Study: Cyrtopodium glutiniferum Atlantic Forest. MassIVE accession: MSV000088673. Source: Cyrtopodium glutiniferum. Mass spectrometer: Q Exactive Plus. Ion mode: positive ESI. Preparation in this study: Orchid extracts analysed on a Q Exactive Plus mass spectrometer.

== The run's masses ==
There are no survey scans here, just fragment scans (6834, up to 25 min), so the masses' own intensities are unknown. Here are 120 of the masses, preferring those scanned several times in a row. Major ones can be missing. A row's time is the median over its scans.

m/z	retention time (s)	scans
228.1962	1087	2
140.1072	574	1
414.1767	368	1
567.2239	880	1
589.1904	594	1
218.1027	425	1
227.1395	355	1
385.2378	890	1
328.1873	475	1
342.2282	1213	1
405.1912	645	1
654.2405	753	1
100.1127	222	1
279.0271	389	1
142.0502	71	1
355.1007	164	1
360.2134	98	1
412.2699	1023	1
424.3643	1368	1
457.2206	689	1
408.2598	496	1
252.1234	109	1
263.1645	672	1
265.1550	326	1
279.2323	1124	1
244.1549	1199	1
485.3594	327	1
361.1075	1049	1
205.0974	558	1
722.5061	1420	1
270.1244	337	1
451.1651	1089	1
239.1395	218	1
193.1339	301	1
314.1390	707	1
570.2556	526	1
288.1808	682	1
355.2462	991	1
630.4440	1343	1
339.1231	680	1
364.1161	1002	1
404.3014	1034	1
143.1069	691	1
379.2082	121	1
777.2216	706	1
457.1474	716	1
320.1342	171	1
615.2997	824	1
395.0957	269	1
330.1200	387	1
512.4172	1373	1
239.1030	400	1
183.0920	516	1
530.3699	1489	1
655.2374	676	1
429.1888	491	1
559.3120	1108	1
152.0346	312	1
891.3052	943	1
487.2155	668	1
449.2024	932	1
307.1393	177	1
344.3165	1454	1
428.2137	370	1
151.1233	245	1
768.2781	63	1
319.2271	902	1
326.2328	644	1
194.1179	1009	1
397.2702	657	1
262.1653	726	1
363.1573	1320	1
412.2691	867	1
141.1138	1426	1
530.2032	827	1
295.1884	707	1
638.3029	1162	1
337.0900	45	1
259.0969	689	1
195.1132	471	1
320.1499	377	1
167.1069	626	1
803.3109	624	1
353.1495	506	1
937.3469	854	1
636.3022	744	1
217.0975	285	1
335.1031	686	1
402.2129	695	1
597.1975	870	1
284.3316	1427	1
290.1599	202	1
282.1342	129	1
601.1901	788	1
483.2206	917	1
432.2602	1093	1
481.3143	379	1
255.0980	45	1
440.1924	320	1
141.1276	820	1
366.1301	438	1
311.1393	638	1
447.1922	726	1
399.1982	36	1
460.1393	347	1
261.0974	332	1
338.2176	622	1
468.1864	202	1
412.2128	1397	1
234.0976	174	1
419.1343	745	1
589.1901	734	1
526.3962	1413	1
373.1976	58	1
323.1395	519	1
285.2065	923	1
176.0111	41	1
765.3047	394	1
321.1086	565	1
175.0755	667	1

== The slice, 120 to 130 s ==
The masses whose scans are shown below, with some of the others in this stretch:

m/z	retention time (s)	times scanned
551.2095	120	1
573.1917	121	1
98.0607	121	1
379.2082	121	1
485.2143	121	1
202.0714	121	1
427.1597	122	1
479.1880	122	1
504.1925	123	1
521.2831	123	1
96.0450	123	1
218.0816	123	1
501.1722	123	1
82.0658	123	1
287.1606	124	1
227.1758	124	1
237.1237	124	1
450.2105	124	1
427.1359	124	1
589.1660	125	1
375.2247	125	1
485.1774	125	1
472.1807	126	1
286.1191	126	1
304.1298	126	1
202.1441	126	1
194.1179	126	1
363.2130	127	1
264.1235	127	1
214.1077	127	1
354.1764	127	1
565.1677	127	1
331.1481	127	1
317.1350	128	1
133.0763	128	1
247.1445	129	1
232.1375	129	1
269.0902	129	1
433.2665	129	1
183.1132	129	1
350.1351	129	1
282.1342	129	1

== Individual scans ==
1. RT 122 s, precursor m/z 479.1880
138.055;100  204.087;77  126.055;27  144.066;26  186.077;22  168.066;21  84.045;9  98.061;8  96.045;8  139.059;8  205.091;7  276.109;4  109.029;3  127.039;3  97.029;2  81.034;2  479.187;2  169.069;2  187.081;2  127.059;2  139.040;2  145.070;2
[M+H-H2O]+ of C19H32N2O13; probably (NAG)(NAM)-None, CC(=O)NC1C(OC2C(CO)OC(O)C(NC(C)=O)C2OC(C)C(=O)O)OC(CO)C(O)C1O or a near isomer. Confidence 0.81. Class: Organooxygen compounds.
Ranked candidates:
  (NAG)(NAM)-None, CC(=O)NC1C(OC2C(CO)OC(O)C(NC(C)=O)C2OC(C)C(=O)O)OC(CO)C(O)C1O as [M+H-H2O]+ (24%)
  (NAG)(anNAM)-None, CC(=O)NC1C(OC2C3COC(O3)C(NC(C)=O)C2OC(C)C(=O)O)OC(CO)C(O)C1O as [M+H]+ (7%)
  beta-MurNAc-(1->4)-GlcpNAc, CC(=O)NC1C(O)OC(CO)C(OC2OC(CO)C(O)C(OC(C)C(=O)O)C2NC(C)=O)C1O as [M+H-H2O]+ (7%)
  CC(=O)NC1C(OC(=O)C(C)OC2C(O)C(CO)OC(O)C2NC(C)=O)OC(CO)C(O)C1O as [M+H-H2O]+ (3%)
  none of these (59%)

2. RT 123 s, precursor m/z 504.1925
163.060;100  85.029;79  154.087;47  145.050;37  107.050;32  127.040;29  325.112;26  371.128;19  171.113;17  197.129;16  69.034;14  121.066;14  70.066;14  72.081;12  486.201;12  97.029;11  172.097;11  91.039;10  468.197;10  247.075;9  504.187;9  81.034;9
Best ion formula, uncertain: C18H34NO15+. Confidence 0.79.

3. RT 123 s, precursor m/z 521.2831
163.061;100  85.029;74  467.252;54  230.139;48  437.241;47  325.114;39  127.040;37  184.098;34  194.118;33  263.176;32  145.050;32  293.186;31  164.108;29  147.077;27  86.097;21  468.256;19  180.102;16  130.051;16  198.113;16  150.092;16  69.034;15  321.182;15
Best ion formula, uncertain: C22H41N4O10+. Confidence 0.59.

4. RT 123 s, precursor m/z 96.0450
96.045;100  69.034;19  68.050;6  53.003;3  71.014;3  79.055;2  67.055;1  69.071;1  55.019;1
Precursor loses HCN to 69.034, CO to 68.050. By mass alone: 69.034 C4H5O+.

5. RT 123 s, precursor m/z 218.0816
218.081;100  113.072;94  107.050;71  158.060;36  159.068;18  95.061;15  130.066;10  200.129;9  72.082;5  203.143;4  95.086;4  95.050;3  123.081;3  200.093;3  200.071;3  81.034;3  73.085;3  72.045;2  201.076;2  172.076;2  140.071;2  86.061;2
The ion is C12H12NO3+. Confidence 0.92.

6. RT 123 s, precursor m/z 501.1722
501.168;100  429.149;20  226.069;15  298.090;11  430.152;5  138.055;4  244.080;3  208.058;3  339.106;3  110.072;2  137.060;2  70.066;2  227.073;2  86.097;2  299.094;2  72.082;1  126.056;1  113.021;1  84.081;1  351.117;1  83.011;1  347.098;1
By mass alone: 138.055 C7H8NO2+, 126.056 C6H8NO2+, 110.072 C5H8N3+, 86.097 C5H12N+, 72.082 C4H10N+.

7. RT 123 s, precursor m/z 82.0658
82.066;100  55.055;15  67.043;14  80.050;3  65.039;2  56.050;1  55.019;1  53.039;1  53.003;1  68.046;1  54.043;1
Precursor loses NH3 to 65.039, HCN to 55.055. By mass alone: 80.050 C5H6N+.

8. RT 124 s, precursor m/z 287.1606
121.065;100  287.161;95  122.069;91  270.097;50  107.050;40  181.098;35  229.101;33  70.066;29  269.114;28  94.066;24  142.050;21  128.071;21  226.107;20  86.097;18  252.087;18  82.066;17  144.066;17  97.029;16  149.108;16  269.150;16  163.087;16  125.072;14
Best ion formula, uncertain: C13H23N2O5+. This spectrum alone may not be enough to confirm it. Confidence 0.59.

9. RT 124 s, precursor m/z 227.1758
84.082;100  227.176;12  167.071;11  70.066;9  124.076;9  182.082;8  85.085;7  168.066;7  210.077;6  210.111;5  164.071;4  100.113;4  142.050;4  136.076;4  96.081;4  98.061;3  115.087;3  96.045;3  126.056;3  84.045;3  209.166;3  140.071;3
Likely formula C12H22N2O2 ([M+H]+, ion C12H23N2O2+). Confidence 0.86.

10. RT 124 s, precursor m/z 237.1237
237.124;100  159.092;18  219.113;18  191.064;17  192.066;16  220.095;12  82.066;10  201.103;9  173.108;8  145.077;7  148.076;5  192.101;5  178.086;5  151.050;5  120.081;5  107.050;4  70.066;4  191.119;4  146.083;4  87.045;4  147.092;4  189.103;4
The ion is C12H17N2O3+. Confidence 0.99.

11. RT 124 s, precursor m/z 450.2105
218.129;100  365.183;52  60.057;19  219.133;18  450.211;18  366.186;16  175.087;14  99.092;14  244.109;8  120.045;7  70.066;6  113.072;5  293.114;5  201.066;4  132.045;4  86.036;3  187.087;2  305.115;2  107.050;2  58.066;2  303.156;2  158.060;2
By mass alone: 113.072 C5H9N2O+, 99.092 C5H11N2+, 70.066 C4H8N+.

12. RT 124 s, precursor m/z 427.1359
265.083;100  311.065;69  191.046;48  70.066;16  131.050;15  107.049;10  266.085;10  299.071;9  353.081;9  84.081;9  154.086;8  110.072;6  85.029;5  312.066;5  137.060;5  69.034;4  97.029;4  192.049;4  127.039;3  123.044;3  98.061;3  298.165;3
Precursor loses C6H10O5 to 265.083. By mass alone: 110.072 C5H8N3+, 107.049 C7H7O+, 84.081 C5H10N+, 70.066 C4H8N+.

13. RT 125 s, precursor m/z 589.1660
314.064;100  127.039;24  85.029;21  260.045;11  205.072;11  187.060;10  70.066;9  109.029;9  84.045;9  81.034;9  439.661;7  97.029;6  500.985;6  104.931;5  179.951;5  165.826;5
Best ion formula, uncertain: C22H34KN2O14+. Another ion of the same compound would help confirm this. Confidence 0.72.

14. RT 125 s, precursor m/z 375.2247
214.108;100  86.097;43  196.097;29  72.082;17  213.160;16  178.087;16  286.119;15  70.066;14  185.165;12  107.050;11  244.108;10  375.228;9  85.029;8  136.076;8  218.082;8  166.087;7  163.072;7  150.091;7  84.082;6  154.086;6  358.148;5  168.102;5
Best ion formula, uncertain: C16H31N4O6+. This spectrum alone may not be enough to confirm it. Confidence 0.68.

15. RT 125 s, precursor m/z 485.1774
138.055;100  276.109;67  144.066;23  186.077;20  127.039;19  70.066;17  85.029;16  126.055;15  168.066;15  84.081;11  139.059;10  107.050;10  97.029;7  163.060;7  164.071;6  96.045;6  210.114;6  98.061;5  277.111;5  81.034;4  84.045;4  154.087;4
Tentative formulas, best first: C21H29N2O11+ 0.71. By mass alone: 144.066 C6H10NO3+, 138.055 C7H8NO2+, 127.039 C6H7O3+, 85.029 C4H5O2+, 70.066 C4H8N+.

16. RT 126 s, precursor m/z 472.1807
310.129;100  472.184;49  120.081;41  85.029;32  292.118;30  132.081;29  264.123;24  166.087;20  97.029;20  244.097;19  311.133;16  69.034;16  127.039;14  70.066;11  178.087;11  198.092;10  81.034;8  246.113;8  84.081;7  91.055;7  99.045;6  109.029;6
The ion is C21H30NO11+. Confidence 0.99.

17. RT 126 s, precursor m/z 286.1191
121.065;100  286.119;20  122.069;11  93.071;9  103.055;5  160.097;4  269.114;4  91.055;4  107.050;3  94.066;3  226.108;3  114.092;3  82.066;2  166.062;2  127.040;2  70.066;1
Best ion formula, uncertain: C15H16N3O3+. Confidence 0.86.

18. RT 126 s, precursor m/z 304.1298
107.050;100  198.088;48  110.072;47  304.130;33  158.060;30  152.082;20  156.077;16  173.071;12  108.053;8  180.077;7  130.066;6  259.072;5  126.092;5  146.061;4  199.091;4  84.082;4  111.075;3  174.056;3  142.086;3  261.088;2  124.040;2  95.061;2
Likely formula C15H17N3O4 ([M+H]+, ion C15H18N3O4+). Confidence 0.93. Class: Carboxylic acids and derivatives.

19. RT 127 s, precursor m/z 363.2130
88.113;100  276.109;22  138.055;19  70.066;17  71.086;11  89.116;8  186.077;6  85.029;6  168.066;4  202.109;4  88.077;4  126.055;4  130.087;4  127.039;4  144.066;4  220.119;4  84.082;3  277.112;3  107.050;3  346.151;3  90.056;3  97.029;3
Best ion formula, uncertain: C16H31N2O7+. This spectrum alone may not be enough to confirm it. Confidence 0.54.

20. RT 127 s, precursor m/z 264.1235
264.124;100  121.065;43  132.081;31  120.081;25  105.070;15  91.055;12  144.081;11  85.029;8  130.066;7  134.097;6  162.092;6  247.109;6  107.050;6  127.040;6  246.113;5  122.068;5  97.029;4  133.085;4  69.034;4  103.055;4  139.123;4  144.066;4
The ion is C14H18NO4+. Confidence 0.99.

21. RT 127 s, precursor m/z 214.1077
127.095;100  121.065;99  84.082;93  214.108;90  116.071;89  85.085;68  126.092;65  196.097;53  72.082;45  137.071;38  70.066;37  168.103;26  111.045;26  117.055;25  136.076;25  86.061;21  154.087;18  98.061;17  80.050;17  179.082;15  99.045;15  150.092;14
The ion is C10H16NO4+. Confidence 1.00.

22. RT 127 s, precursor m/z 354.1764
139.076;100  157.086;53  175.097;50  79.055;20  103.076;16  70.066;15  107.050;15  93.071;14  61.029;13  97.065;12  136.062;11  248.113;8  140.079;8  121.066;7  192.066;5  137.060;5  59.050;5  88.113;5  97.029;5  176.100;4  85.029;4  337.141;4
Likely formula C14H24O9 ([M+NH4]+, ion C14H28NO9+). Confidence 0.94.
Ranked candidates for C14H24O9 [M+NH4]+:
  O=C(O)CC1(O)CCC(OC2OC(CO)C(O)C(O)C2O)CC1 (in silico) (9%)
  O=C(O)CC1(OC2OC(CO)C(O)C(O)C2O)CCC(O)CC1 (9%)
  none of these (82%)

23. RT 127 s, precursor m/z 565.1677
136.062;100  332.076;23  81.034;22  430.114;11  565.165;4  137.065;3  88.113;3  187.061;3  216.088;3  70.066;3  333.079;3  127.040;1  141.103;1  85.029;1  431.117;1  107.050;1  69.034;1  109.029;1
Likely formula C20H25N10O8P ([M+H]+, ion C20H26N10O8P+). Confidence 0.97. Class: Purine nucleotides.
Ranked candidates for C20H25N10O8P [M+H]+:
  dApdA, Nc1ncnc2c1ncn2C1CC(O)C(COP(=O)(O)OC2CC(n3cnc4c(N)ncnc43)OC2CO)O1 (26%)
  Nc1ncnc2c1ncn2C1CC(O)C(COP(=O)(O)OCC2OC(n3cnc4c(N)ncnc43)CC2O)O1 (19%)
  none of these (55%)

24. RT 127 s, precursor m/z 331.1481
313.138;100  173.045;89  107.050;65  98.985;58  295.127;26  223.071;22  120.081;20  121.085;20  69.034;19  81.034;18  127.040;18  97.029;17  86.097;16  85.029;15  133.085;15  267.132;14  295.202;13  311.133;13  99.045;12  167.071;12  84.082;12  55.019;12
Tentative formulas, best first: C12H24N2NaO7+ 0.69. If right, neutral C12H24N2O7, [M+Na]+. Precursor loses H2O to 313.138, 2 H2O to 295.127, CH2O2 + H2O to 267.132. By mass alone: 127.040 C6H7O3+, 120.081 C8H10N+, 107.050 C7H7O+, 97.029 C5H5O2+, 81.034 C5H5O+.

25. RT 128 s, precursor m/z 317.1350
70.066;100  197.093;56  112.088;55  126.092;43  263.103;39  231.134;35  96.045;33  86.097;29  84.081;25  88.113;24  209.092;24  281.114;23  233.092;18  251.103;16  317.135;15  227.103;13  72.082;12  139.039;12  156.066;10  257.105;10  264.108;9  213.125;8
Best ion formula, uncertain: C13H21N2O7+. This spectrum alone may not be enough to confirm it. Confidence 0.67.

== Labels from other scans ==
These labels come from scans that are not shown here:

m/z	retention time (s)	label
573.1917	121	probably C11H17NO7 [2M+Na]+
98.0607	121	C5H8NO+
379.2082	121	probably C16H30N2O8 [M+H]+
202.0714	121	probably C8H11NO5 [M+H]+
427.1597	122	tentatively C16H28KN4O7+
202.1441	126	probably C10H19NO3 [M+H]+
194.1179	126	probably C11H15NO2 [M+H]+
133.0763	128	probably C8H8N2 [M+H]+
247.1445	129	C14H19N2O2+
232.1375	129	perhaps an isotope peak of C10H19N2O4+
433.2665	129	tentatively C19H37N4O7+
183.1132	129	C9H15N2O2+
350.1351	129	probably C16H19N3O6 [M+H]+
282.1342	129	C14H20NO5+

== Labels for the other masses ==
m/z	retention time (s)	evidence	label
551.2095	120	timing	probably [2M+H]+ of the molecule that gives 573.1917 (C11H17NO7)
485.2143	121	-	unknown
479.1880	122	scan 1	likely (NAG)(NAM)-None or an isomer, C19H32N2O13 [M+H-H2O]+
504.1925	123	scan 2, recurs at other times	tentatively C18H34NO15+ (perhaps background, or a peak's tail)
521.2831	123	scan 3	tentatively C22H41N4O10+
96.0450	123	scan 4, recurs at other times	unknown (perhaps background, or a peak's tail)
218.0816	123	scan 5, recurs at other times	C12H12NO3+ (perhaps background, or a peak's tail)
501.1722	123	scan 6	unknown
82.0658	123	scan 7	unknown
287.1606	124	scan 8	tentatively C13H23N2O5+
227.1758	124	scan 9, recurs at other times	probably C12H22N2O2 [M+H]+ (perhaps background, or a peak's tail)
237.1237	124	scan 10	C12H17N2O3+
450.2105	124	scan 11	unknown
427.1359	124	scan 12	unknown
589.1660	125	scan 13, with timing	probably [2M+K]+ of the molecule that gives 573.1917 (C11H17NO7)
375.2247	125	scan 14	tentatively C16H31N4O6+
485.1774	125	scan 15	unknown
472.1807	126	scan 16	C21H30NO11+
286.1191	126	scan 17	tentatively C15H16N3O3+
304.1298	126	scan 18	probably C15H17N3O4 [M+H]+
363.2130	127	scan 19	tentatively C16H31N2O7+
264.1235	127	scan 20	C14H18NO4+
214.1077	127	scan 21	C10H16NO4+
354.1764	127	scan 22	probably C14H24O9 [M+NH4]+
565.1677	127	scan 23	probably C20H25N10O8P [M+H]+
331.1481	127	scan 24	unknown
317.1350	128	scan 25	tentatively C13H21N2O7+
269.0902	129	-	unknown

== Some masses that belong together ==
- At 121 s, 3 masses probably come from one molecule, C11H17NO7: 573.1917 [2M+Na]+, 551.2095 [2M+H]+ and 589.1660 [2M+K]+.